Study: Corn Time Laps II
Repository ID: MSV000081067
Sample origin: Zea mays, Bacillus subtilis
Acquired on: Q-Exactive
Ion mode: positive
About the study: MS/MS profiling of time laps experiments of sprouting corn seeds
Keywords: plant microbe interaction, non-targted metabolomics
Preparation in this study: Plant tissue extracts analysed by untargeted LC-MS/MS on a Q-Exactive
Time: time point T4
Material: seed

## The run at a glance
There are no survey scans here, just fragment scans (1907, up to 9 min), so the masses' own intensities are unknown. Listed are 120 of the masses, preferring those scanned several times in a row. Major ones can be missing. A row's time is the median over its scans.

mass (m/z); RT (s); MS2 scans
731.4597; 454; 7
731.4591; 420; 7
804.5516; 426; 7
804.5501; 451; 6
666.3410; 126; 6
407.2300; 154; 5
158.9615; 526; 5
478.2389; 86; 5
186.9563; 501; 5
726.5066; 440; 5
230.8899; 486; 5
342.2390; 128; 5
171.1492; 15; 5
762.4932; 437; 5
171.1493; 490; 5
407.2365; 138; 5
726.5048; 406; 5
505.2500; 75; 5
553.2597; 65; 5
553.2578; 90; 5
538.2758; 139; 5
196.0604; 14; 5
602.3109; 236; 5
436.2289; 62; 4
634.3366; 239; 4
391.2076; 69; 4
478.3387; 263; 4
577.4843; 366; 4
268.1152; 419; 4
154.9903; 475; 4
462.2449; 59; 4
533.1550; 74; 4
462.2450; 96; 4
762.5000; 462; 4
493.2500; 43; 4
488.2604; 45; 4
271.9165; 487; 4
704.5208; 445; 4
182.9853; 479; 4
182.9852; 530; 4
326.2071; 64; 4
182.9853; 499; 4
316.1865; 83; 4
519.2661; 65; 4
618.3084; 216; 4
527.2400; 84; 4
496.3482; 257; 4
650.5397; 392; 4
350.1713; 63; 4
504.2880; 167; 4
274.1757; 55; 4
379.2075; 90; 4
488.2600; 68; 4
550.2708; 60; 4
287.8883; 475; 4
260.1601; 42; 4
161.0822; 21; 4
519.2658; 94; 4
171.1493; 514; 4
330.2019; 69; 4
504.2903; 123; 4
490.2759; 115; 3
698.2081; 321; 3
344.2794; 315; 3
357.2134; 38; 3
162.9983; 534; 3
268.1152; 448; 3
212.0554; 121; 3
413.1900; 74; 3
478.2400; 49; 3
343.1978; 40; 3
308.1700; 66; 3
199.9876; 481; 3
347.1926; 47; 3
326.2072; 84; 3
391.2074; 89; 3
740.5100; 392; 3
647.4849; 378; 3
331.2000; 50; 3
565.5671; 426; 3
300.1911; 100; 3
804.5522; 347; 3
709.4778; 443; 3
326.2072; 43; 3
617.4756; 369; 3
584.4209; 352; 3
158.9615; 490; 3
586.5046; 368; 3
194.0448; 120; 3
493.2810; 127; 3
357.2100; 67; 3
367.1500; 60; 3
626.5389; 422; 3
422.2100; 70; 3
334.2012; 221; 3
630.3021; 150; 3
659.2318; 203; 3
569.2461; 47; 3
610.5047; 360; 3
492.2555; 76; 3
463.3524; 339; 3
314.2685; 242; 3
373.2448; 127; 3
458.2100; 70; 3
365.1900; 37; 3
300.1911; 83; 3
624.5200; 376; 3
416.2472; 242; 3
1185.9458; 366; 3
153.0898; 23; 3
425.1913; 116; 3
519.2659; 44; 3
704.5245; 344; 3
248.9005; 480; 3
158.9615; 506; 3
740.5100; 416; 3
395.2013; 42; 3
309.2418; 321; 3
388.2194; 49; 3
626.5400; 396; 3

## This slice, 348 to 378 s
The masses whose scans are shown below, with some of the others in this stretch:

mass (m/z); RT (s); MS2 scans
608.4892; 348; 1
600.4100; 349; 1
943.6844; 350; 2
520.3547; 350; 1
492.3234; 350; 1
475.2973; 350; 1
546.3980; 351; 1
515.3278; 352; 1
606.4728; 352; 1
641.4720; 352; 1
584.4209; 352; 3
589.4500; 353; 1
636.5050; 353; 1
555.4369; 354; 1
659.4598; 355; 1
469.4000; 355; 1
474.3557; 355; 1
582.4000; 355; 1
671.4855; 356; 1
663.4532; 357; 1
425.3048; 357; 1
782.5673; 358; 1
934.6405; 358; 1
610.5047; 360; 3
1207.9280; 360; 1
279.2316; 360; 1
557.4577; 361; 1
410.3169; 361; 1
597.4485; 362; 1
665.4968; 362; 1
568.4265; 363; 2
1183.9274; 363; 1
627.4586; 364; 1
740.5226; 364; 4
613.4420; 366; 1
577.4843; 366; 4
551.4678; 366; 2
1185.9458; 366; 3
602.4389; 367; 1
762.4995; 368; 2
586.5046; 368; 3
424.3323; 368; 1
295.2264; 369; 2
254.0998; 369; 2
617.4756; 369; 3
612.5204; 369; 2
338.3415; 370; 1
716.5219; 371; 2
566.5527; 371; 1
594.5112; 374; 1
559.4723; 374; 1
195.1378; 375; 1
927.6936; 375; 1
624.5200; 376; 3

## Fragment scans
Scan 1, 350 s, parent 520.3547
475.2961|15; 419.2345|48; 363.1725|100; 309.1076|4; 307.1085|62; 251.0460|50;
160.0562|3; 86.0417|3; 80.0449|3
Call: [M+NH4]+ of C30H47O4P; best candidate, uncertain: bis(2,4-ditert-butylphenyl) ethyl phosphate, CCOP(=O)(Oc1ccc(C(C)(C)C)cc1C(C)(C)C)Oc1ccc(C(C)(C)C)cc1C(C)(C)C. (p = 0.65).
Fragment ions: 475.2961 C28H44O4P+ (loss of C2H7N); 419.2345 C24H36O4P+; 363.1725 C20H28O4P+; 307.1085 C16H20O4P+; 251.0460 C12H12O4P+
Candidates for C30H47O4P [M+NH4]+, with the chance of each: bis(2,4-ditert-butylphenyl) ethyl phosphate, CCOP(=O)(Oc1ccc(C(C)(C)C)cc1C(C)(C)C)Oc1ccc(C(C)(C)C)cc1C(C)(C)C 0.65; other 0.35

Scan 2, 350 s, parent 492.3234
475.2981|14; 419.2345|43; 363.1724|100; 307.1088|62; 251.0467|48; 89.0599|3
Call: [M+NH4]+ of C28H43O4P; best candidate, uncertain: bis(2,4-ditert-butylphenyl) hydrogen phosphate, CC(C)(C)c1ccc(OP(=O)(O)Oc2ccc(C(C)(C)C)cc2C(C)(C)C)c(C(C)(C)C)c1. (p = 0.64).
Fragment ions: 475.2981 C28H44O4P+ (loss of NH3); 419.2345 C24H36O4P+ (loss of C4H11N); 363.1724 C20H28O4P+; 307.1088 C16H20O4P+; 251.0467 C12H12O4P+
Candidates for C28H43O4P [M+NH4]+, with the chance of each: bis(2,4-ditert-butylphenyl) hydrogen phosphate, CC(C)(C)c1ccc(OP(=O)(O)Oc2ccc(C(C)(C)C)cc2C(C)(C)C)c(C(C)(C)C)c1 0.64; bis(2,6-ditert-butylphenyl) hydrogen phosphate, CC(C)(C)c1cccc(C(C)(C)C)c1OP(=O)(O)Oc1c(C(C)(C)C)cccc1C(C)(C)C 0.04; bis(3,5-ditert-butylphenyl) hydrogen phosphate, CC(C)(C)c1cc(OP(=O)(O)Oc2cc(C(C)(C)C)cc(C(C)(C)C)c2)cc(C(C)(C)C)c1 0.03; other 0.29

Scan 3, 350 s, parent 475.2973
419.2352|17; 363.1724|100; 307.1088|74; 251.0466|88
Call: Elutes with scan 2, and the two masses fit one molecule, C28H43O4P, as [M+NH4]+ there and [M+H]+ here. [M+H]+ of C28H43O4P; best candidate, uncertain: bis(2,4-ditert-butylphenyl) hydrogen phosphate, CC(C)(C)c1ccc(OP(=O)(O)Oc2ccc(C(C)(C)C)cc2C(C)(C)C)c(C(C)(C)C)c1. (p = 0.59).
Fragment ions: 419.2352 C24H36O4P+ (loss of C4H8); 363.1724 C20H28O4P+; 307.1088 C16H20O4P+; 251.0466 C12H12O4P+
Candidates for C28H43O4P [M+H]+, with the chance of each: bis(2,4-ditert-butylphenyl) hydrogen phosphate, CC(C)(C)c1ccc(OP(=O)(O)Oc2ccc(C(C)(C)C)cc2C(C)(C)C)c(C(C)(C)C)c1 0.59; other 0.41

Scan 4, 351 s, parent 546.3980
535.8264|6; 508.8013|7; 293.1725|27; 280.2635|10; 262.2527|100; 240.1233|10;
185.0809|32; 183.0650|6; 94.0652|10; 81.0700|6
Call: Tentative composition C27H57NNaO8+. This ion alone may not settle the call. (p = 0.71).
Fragment ions: 280.2635 C18H34NO+; 262.2527 C18H32N+; 240.1233 C12H18NO4+; 185.0809 C9H13O4+; 183.0650 C9H11O4+; 94.0652 C6H8N+; 81.0700 C6H9+

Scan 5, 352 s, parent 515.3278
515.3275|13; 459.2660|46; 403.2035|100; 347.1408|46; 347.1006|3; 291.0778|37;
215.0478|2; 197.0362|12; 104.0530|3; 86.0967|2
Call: Ion C31H48O4P+, likely [M+H]+ of C31H47O4P; structure open. (p = 0.83).
Fragment ions: 515.3275 C31H48O4P+ (precursor); 459.2660 C27H40O4P+ (loss of C4H8); 403.2035 C23H32O4P+; 347.1408 C19H24O4P+; 291.0778 C15H16O4P+; 197.0362 C9H10O3P+

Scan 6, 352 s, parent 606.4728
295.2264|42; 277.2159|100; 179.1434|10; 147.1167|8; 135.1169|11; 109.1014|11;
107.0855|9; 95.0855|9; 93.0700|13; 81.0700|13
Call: A weak lead: FA 18:3;O, C18H30O3, [2M+NH4]+. This ion alone may not settle the call. (p = 0.64).
Fragment ions: 295.2264 C18H31O3+; 277.2159 C18H29O2+; 179.1434 C12H19O+; 147.1167 C11H15+; 135.1169 C10H15+; 109.1014 C8H13+; 107.0855 C8H11+; 95.0855 C7H11+; 93.0700 C7H9+; 81.0700 C6H9+

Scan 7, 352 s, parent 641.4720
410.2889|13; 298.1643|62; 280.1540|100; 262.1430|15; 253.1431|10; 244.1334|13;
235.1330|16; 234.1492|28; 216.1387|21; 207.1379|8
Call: Tentative composition C35H65N2O8+. (p = 0.67).
Fragment ions: 410.2889 C23H40NO5+; 298.1643 C15H24NO5+; 280.1540 C15H22NO4+; 262.1430 C15H20NO3+; 253.1431 C14H21O4+; 244.1334 C15H18NO2+; 235.1330 C14H19O3+; 234.1492 C14H20NO2+; 216.1387 C14H18NO+; 207.1379 C13H19O2+

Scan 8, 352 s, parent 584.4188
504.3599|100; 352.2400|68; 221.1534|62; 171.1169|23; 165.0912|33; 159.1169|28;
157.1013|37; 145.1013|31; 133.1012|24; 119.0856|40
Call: Fragments with one fitting formula: 171.1169 C13H15+, 159.1169 C12H15+, 157.1013 C12H13+, 145.1013 C11H13+, 133.1012 C10H13+, 119.0856 C9H11+. No formula scored well. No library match.

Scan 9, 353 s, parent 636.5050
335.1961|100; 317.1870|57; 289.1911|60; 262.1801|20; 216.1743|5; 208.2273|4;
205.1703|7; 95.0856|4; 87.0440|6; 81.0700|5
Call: Fragments with one fitting formula: 87.0440 C4H7O2+, 81.0700 C6H9+. No formula scored well. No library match.

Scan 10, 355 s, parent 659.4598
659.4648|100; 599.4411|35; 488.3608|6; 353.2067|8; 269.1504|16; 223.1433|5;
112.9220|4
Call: Ion C36H64N2NaO7+, likely [M+Na]+ of C36H64N2O7; structure open. (p = 0.82).
Fragment ions: 659.4648 C36H64N2NaO7+ (precursor); 223.1433 C12H19N2O2+

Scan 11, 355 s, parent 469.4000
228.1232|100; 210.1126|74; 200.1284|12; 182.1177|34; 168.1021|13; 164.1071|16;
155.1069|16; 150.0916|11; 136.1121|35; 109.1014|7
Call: Tentative composition C27H53N2O4+. This ion alone may not settle the call. (p = 0.61).
Fragment ions: 228.1232 C11H18NO4+; 210.1126 C11H16NO3+; 200.1284 C10H18NO3+; 182.1177 C10H16NO2+; 168.1021 C9H14NO2+; 164.1071 C10H14NO+; 155.1069 C9H15O2+; 150.0916 C9H12NO+; 136.1121 C9H14N+; 109.1014 C8H13+

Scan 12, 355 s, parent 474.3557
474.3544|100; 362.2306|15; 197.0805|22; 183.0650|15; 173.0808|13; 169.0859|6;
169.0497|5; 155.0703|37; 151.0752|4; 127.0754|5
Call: Tentative composition C27H49NNaO4+. This ion alone may not settle the call. (p = 0.68).
Fragment ions: 474.3544 C27H49NNaO4+ (precursor); 362.2306 C19H33NNaO4+; 197.0805 C10H13O4+; 183.0650 C9H11O4+; 173.0808 C8H13O4+; 169.0859 C9H13O3+; 169.0497 C8H9O4+; 155.0703 C8H11O3+; 151.0752 C9H11O2+; 127.0754 C7H11O2+

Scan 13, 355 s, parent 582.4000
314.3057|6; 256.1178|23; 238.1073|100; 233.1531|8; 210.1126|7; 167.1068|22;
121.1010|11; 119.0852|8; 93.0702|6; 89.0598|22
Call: Tentative composition C32H56NO8+. (p = 0.51).
Fragment ions: 314.3057 C19H40NO2+; 256.1178 C12H18NO5+; 238.1073 C12H16NO4+; 233.1531 C15H21O2+; 210.1126 C11H16NO3+; 167.1068 C10H15O2+; 121.1010 C9H13+; 119.0852 C9H11+; 93.0702 C7H9+

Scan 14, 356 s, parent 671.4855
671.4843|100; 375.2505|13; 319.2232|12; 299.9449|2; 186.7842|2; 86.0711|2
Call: Tentative composition C39H68NaO7+. (p = 0.65).
Fragment ions: 671.4843 C39H68NaO7+ (precursor); 375.2505 C21H36NaO4+; 319.2232 C18H32NaO3+

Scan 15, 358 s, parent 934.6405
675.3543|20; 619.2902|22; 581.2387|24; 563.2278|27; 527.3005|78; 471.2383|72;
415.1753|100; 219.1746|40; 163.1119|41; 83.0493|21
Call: Likely CC(C)(C)c1cc(CCC(=O)OCC(CO)(COC(=O)CCc2cc(C(C)(C)C)c(O)c(C(C)(C)C)c2)COC(=O)CCc2cc(C(C)(C)C)c(O)c(C(C)(C)C)c2)cc(C(C)(C)C)c1O (C56H84O10, [M+NH4]+). (p = 0.75).
Fragment ions: 581.2387 C32H37O10+; 527.3005 C31H43O7+; 471.2383 C27H35O7+; 415.1753 C23H27O7+; 219.1746 C15H23O+ from *Cc1cc(C(C)(C)C)c(O)c(C(C)(C)C)c1; 163.1119 C11H15O+; 83.0493 C5H7O+
Candidates for C56H84O10 [M+NH4]+, with the chance of each: CC(C)(C)c1cc(CCC(=O)OCC(CO)(COC(=O)CCc2cc(C(C)(C)C)c(O)c(C(C)(C)C)c2)COC(=O)CCc2cc(C(C)(C)C)c(O)c(C(C)(C)C)c2)cc(C(C)(C)C)c1O 0.75; other 0.25

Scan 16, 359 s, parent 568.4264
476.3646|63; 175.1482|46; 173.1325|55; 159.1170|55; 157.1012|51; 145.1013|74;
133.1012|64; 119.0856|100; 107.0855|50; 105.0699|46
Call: Tentative composition C40H55O2+. The selected precursor is its M+1 isotope peak. (p = 0.63)

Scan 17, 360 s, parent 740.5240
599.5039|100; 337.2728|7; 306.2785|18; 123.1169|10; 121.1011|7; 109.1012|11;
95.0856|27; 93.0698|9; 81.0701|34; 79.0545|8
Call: PE 36:4, C41H74NO8P, [M+H]+; phosphatidylethanolamine by its class-specific fragments.
Fragment ions: 599.5039 C39H67O4+; 337.2728 C21H37O3+; 306.2785 C20H36NO+; 123.1169 C9H15+; 121.1011 C9H13+; 109.1012 C8H13+; 95.0856 C7H11+; 93.0698 C7H9+; 81.0701 C6H9+; 79.0545 C6H7+

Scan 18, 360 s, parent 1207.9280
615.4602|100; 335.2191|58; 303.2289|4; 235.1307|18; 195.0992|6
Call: Tentative composition C72H128NaO12+. This ion alone may not settle the call. Some main peaks are unassigned, so the spectrum may be mixed.

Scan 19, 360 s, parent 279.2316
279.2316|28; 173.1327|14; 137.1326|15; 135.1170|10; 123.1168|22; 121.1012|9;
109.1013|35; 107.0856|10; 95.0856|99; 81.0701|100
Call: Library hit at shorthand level: FA 18:3 | C18H30O2 | [M+H]+.
Fragment ions: 279.2316 C18H31O2+ (precursor); 137.1326 C10H17+; 135.1170 C10H15+; 123.1168 C9H15+; 121.1012 C9H13+; 109.1013 C8H13+; 107.0856 C8H11+; 95.0856 C7H11+; 81.0701 C6H9+

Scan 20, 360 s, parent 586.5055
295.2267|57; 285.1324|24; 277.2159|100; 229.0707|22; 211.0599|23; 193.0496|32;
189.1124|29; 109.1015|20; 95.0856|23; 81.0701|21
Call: Ion C34H68NO6+, likely [M+NH4]+ of C34H64O6; structure open. (p = 0.93).
Fragment ions: 295.2267 C18H31O3+; 277.2159 C18H29O2+; 189.1124 C9H17O4+; 109.1015 C8H13+; 95.0856 C7H11+; 81.0701 C6H9+

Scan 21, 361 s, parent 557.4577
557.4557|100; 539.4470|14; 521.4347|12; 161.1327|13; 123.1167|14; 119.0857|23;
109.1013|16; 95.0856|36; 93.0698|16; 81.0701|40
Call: Comes out with scan 19, and the two masses fit one molecule, C18H30O2, as [M+H]+ there and [2M+H]+ here. So this ion is probably C36H61O4+.
Fragment ions: 557.4557 C36H61O4+ (precursor); 539.4470 C36H59O3+ (loss of H2O); 521.4347 C36H57O2+ (loss of 2 H2O); 161.1327 C12H17+; 123.1167 C9H15+; 119.0857 C9H11+; 109.1013 C8H13+; 95.0856 C7H11+; 93.0698 C7H9+; 81.0701 C6H9+

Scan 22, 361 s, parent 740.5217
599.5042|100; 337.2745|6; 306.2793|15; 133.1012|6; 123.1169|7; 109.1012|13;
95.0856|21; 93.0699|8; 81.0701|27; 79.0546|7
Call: [M+H]+ of PE 36:4, C41H74NO8P (rule-based lipid annotation).
Fragment ions: 599.5042 C39H67O4+; 337.2745 C21H37O3+; 306.2793 C20H36NO+; 133.1012 C10H13+; 123.1169 C9H15+; 109.1012 C8H13+; 95.0856 C7H11+; 93.0699 C7H9+; 81.0701 C6H9+; 79.0546 C6H7+

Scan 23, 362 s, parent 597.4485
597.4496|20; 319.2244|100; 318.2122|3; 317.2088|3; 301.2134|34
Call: Tentative composition C36H62NaO5+. This scan alone may not settle the call. (p = 0.70).
Fragment ions: 597.4496 C36H62NaO5+ (precursor); 319.2244 C18H32NaO3+; 301.2134 C18H30NaO2+

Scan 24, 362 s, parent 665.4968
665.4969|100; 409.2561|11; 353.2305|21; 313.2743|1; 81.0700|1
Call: Tentative composition C37H70NaO8+. (p = 0.77).
Fragment ions: 665.4969 C37H70NaO8+ (precursor); 409.2561 C21H38NaO6+; 313.2743 C19H37O3+; 81.0700 C6H9+

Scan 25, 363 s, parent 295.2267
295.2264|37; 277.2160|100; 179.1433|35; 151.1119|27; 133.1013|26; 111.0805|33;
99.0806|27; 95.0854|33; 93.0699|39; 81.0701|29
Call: Composition C18H31O3+; not identified further. (p = 1.00).
Fragment ions: 295.2264 C18H31O3+ (precursor); 277.2160 C18H29O2+ (loss of H2O); 179.1433 C12H19O+; 151.1119 C10H15O+; 133.1013 C10H13+; 111.0805 C7H11O+; 99.0806 C6H11O+; 95.0854 C7H11+; 93.0699 C7H9+; 81.0701 C6H9+

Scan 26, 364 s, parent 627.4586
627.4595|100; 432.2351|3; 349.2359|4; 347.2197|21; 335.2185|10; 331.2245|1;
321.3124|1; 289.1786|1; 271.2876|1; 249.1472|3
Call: Formula candidates: C34H63N2O8+, score 0.37; C37H64NaO6+, score 0.10. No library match.

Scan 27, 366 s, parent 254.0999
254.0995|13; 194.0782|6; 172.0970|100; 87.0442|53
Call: [M+Na]+ of C10H17NO5; best candidate, uncertain: 2-[acetyl(2-acetyloxyethyl)amino]ethyl acetate, CC(=O)OCCN(CCOC(C)=O)C(C)=O. (p = 0.65).
Fragment ions: 254.0995 C10H17NNaO5+ (precursor); 194.0782 C8H13NNaO3+ (loss of C2H4O2); 172.0970 C8H14NO3+ (loss of C2H3NaO2); 87.0442 C4H7O2+
Candidates for C10H17NO5 [M+Na]+, with the chance of each: 2-[acetyl(2-acetyloxyethyl)amino]ethyl acetate, CC(=O)OCCN(CCOC(C)=O)C(C)=O 0.65; other 0.35

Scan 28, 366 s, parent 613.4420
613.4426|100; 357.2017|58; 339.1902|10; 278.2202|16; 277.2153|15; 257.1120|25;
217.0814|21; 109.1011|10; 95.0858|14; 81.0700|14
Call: Appears at about the same time as scan 20, and the two masses fit one molecule, C34H64O6, as [M+NH4]+ there and [M+2Na-H]+ here. Going by this scan only: Fragments with one fitting formula: 109.1011 C8H13+, 95.0858 C7H11+, 81.0700 C6H9+. No formula scored well. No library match.

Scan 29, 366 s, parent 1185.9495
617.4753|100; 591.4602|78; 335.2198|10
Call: Tentative composition C72H129O12+. This ion alone may not settle the call. Some main peaks are unassigned, so the spectrum may be mixed.

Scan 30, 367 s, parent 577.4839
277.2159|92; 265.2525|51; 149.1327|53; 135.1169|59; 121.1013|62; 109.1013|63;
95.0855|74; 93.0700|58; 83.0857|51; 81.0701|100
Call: Tentative composition C36H65O5+. This scan alone may not settle the call. (p = 0.86).
Fragment ions: 277.2159 C18H29O2+; 265.2525 C18H33O+; 149.1327 C11H17+; 135.1169 C10H15+; 121.1013 C9H13+; 109.1013 C8H13+; 95.0855 C7H11+; 93.0700 C7H9+; 83.0857 C6H11+; 81.0701 C6H9+

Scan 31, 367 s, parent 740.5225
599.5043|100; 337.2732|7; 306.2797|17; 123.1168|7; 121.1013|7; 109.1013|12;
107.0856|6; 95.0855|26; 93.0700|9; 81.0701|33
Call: phosphatidylethanolamine; PE 36:4; C41H74NO8P; [M+H]+.
Fragment ions: 599.5043 C39H67O4+; 337.2732 C21H37O3+; 306.2797 C20H36NO+; 123.1168 C9H15+; 121.1013 C9H13+; 109.1013 C8H13+; 107.0856 C8H11+; 95.0855 C7H11+; 93.0700 C7H9+; 81.0701 C6H9+

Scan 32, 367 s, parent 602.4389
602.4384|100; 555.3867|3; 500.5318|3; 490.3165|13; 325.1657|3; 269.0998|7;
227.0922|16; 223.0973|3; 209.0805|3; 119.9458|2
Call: Tentative composition C34H61NNaO6+. This scan alone may not settle the call. (p = 0.72).
Fragment ions: 602.4384 C34H61NNaO6+ (precursor); 490.3165 C26H45NNaO6+; 325.1657 C17H25O6+; 269.0998 C11H18NaO6+; 227.0922 C11H15O5+; 223.0973 C12H15O4+; 209.0805 C11H13O4+

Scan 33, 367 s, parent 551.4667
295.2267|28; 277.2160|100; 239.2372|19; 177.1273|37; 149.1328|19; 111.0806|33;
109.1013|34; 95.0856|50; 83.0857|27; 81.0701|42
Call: Appears at about the same time as scan 20, and the two masses fit one molecule, C34H64O6, as [M+NH4]+ there and [M+H-H2O]+ here. The ion is then C34H63O5+.
Fragment ions: 295.2267 C18H31O3+; 277.2160 C18H29O2+; 239.2372 C16H31O+; 177.1273 C12H17O+; 149.1328 C11H17+; 111.0806 C7H11O+; 109.1013 C8H13+; 95.0856 C7H11+; 83.0857 C6H11+; 81.0701 C6H9+

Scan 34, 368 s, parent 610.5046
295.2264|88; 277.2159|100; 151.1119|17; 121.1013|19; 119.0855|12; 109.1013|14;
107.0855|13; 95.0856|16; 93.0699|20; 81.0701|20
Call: Ion C36H68NO6+, likely [M+NH4]+ of C36H64O6; structure open. (p = 0.73).
Fragment ions: 295.2264 C18H31O3+; 277.2159 C18H29O2+; 151.1119 C10H15O+; 121.1013 C9H13+; 119.0855 C9H11+; 109.1013 C8H13+; 107.0855 C8H11+; 95.0856 C7H11+; 93.0699 C7H9+; 81.0701 C6H9+

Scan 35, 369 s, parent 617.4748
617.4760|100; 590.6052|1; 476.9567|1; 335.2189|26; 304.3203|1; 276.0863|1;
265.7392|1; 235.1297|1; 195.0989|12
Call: Ion C36H66NaO6+, likely [M+Na]+ of C36H66O6; structure open. (p = 0.86). Likely class: Fatty Acyls.
Fragment ions: 617.4760 C36H66NaO6+ (precursor); 335.2189 C18H32NaO4+; 195.0989 C9H16NaO3+

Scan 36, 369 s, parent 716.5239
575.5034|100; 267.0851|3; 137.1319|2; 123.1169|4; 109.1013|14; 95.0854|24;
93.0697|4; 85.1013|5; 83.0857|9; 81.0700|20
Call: phosphatidylethanolamine; PE 34:2; C39H74NO8P; [M+H]+.
Fragment ions: 575.5034 C37H67O4+; 109.1013 C8H13+; 95.0854 C7H11+; 85.1013 C6H13+; 83.0857 C6H11+; 81.0700 C6H9+

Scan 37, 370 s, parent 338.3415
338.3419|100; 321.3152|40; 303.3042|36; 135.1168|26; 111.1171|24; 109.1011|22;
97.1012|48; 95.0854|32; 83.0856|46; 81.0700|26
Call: A weak lead: FA 22:1 amide, C22H43NO, [M+H]+. (p = 0.54).
Fragment ions: 338.3419 C22H44NO+ (precursor); 321.3152 C22H41O+ (loss of NH3); 303.3042 C22H39+ (loss of H2O + NH3); 135.1168 C10H15+; 111.1171 C8H15+; 109.1011 C8H13+; 97.1012 C7H13+; 95.0854 C7H11+; 83.0856 C6H11+; 81.0700 C6H9+

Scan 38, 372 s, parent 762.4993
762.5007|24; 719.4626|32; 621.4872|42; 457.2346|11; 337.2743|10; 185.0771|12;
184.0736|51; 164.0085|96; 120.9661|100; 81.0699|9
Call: Composition C41H74NNaO8P+; not identified further. (p = 0.94).
Fragment ions: 762.5007 C41H74NNaO8P+ (precursor); 719.4626 C39H69NaO8P+ (loss of C2H5N); 337.2743 C21H37O3+; 164.0085 C2H8NNaO4P+; 81.0699 C6H9+

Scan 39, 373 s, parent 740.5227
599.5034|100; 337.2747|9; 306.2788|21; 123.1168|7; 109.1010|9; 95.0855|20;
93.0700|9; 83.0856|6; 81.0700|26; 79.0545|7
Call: Level 3: PE 36:4 | C41H74NO8P | [M+H]+.
Fragment ions: 599.5034 C39H67O4+; 337.2747 C21H37O3+; 306.2788 C20H36NO+; 123.1168 C9H15+; 109.1010 C8H13+; 95.0855 C7H11+; 93.0700 C7H9+; 83.0856 C6H11+; 81.0700 C6H9+; 79.0545 C6H7+

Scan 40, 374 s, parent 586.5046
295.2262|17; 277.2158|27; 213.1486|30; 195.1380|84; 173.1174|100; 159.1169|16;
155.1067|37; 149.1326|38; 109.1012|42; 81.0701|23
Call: Ion C34H68NO6+, likely [M+NH4]+ of C34H64O6; structure open. This scan alone may not settle the call. (p = 0.85).
Fragment ions: 295.2262 C18H31O3+; 277.2158 C18H29O2+; 213.1486 C12H21O3+; 195.1380 C12H19O2+; 173.1174 C9H17O3+; 159.1169 C12H15+; 155.1067 C9H15O2+; 149.1326 C11H17+; 109.1012 C8H13+; 81.0701 C6H9+

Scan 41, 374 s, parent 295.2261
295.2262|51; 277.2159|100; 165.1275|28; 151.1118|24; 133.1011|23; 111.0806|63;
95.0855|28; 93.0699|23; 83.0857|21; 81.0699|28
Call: Composition C18H31O3+; not identified further. (p = 1.00).
Fragment ions: 295.2262 C18H31O3+ (precursor); 277.2159 C18H29O2+ (loss of H2O); 165.1275 C11H17O+; 151.1118 C10H15O+; 133.1011 C10H13+; 111.0806 C7H11O+; 95.0855 C7H11+; 93.0699 C7H9+; 83.0857 C6H11+; 81.0699 C6H9+

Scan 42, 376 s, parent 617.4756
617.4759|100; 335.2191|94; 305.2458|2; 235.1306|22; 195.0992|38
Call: Composition C36H66NaO6+; not identified further. (p = 0.92).
Fragment ions: 617.4759 C36H66NaO6+ (precursor); 335.2191 C18H32NaO4+; 235.1306 C12H20NaO3+; 195.0992 C9H16NaO3+
Candidates for C36H66O6 [M+Na]+, with the chance of each: CCCCCCCCC=CCCCCCCCC(=O)OC1CC(=O)OC(CCCCC(C)CC(C)(O)CCC(C)O)C1 (in silico) 0.07; other 0.93

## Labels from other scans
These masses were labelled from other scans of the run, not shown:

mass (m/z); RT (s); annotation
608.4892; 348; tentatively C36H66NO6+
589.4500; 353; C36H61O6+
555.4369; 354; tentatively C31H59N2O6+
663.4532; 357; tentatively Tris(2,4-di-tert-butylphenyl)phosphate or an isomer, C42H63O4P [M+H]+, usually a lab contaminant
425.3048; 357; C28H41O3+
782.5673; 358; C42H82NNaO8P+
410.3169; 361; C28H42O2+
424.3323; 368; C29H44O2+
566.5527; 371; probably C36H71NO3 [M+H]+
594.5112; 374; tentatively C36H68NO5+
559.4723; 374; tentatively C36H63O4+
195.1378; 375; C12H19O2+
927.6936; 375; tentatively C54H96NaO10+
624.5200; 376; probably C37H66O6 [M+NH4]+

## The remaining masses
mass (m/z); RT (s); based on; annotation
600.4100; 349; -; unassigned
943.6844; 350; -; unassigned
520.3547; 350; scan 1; tentatively bis(2,4-ditert-butylphenyl) ethyl phosphate, C30H47O4P [M+NH4]+, usually a lab contaminant
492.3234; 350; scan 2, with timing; probably [M+NH4]+ of the molecule that gives 475.2973 (C28H43O4P), usually a lab contaminant
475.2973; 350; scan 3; tentatively bis(2,4-ditert-butylphenyl) hydrogen phosphate, C28H43O4P [M+H]+, usually a lab contaminant
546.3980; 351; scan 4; tentatively C27H57NNaO8+
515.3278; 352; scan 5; probably C31H47O4P [M+H]+
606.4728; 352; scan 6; tentatively FA 18:3;O, C18H30O3 [2M+NH4]+
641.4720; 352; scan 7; tentatively C35H65N2O8+
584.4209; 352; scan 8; unassigned
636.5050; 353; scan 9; unassigned
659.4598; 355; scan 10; probably C36H64N2O7 [M+Na]+
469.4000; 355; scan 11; tentatively C27H53N2O4+
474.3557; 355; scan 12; tentatively C27H49NNaO4+
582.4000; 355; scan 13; tentatively C32H56NO8+
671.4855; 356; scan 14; tentatively C39H68NaO7+
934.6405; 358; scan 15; likely CC(C)(C)c1cc(CCC(=O)OCC(CO)(COC(=O)CCc2cc(C(C)(C)C)c(O)c(C(C)(C)C)c2)COC(=O)CCc2cc(C(C)(C)C)c(O)c(C(C)(C)C)c2)cc(C(C)(C)C)c1O, C56H84O10 [M+NH4]+, usually a lab contaminant
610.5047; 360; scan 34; probably C36H64O6 [M+NH4]+
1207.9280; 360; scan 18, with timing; probably [2M+Na]+ of the molecule that gives 610.5047 (C36H64O6)
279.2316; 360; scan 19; putatively FA 18:3, C18H30O2 [M+H]+
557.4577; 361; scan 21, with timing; probably [2M+H]+ of the molecule that gives 279.2316 (putatively FA 18:3)
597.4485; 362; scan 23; tentatively C36H62NaO5+
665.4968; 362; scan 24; tentatively C37H70NaO8+
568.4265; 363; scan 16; perhaps an isotope peak of C40H55O2+
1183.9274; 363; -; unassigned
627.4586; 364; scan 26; unassigned
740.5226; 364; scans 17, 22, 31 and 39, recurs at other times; PE 36:4, C41H74NO8P [M+H]+ (perhaps background, or a peak's tail)
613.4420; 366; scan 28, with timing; probably [M+2Na-H]+ of the molecule that gives 586.5046 (C34H64O6)
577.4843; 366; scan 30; tentatively C36H65O5+
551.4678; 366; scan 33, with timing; probably [M+H-H2O]+ of the molecule that gives 586.5046 (C34H64O6)
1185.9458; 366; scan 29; tentatively C72H129O12+ (the spectrum may be mixed)
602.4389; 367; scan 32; tentatively C34H61NNaO6+
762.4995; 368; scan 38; C41H74NNaO8P+
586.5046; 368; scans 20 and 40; probably C34H64O6 [M+NH4]+
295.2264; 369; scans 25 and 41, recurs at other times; C18H31O3+ (perhaps background, or a peak's tail)
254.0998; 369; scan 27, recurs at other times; tentatively 2-[acetyl(2-acetyloxyethyl)amino]ethyl acetate, C10H17NO5 [M+Na]+, usually a lab contaminant (perhaps background, or a peak's tail)
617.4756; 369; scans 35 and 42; probably C36H66O6 [M+Na]+
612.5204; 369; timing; probably [M+NH4]+ of the molecule that gives 617.4756 (C36H66O6)
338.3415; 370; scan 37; tentatively FA 22:1 amide, C22H43NO [M+H]+, usually a lab contaminant
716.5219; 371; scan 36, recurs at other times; PE 34:2, C39H74NO8P [M+H]+ (perhaps background, or a peak's tail)

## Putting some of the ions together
- At 350 s, 2 masses probably come from one molecule, tentatively bis(2,4-ditert-butylphenyl) hydrogen phosphate (C28H43O4P), usually a lab contaminant: 475.2973 [M+H]+ and 492.3234 [M+NH4]+.
- At 360 s, 2 masses probably come from one molecule, C36H64O6: 610.5047 [M+NH4]+ and 1207.9280 [2M+Na]+.
- At 360 s, 2 masses probably come from one molecule, putatively FA 18:3 (C18H30O2): 279.2316 [M+H]+ and 557.4577 [2M+H]+.
- At 368 s, 3 masses probably come from one molecule, C34H64O6: 586.5046 [M+NH4]+, 551.4678 [M+H-H2O]+ and 613.4420 [M+2Na-H]+.
- At 369 s, 2 masses probably come from one molecule, C36H66O6: 617.4756 [M+Na]+ and 612.5204 [M+NH4]+.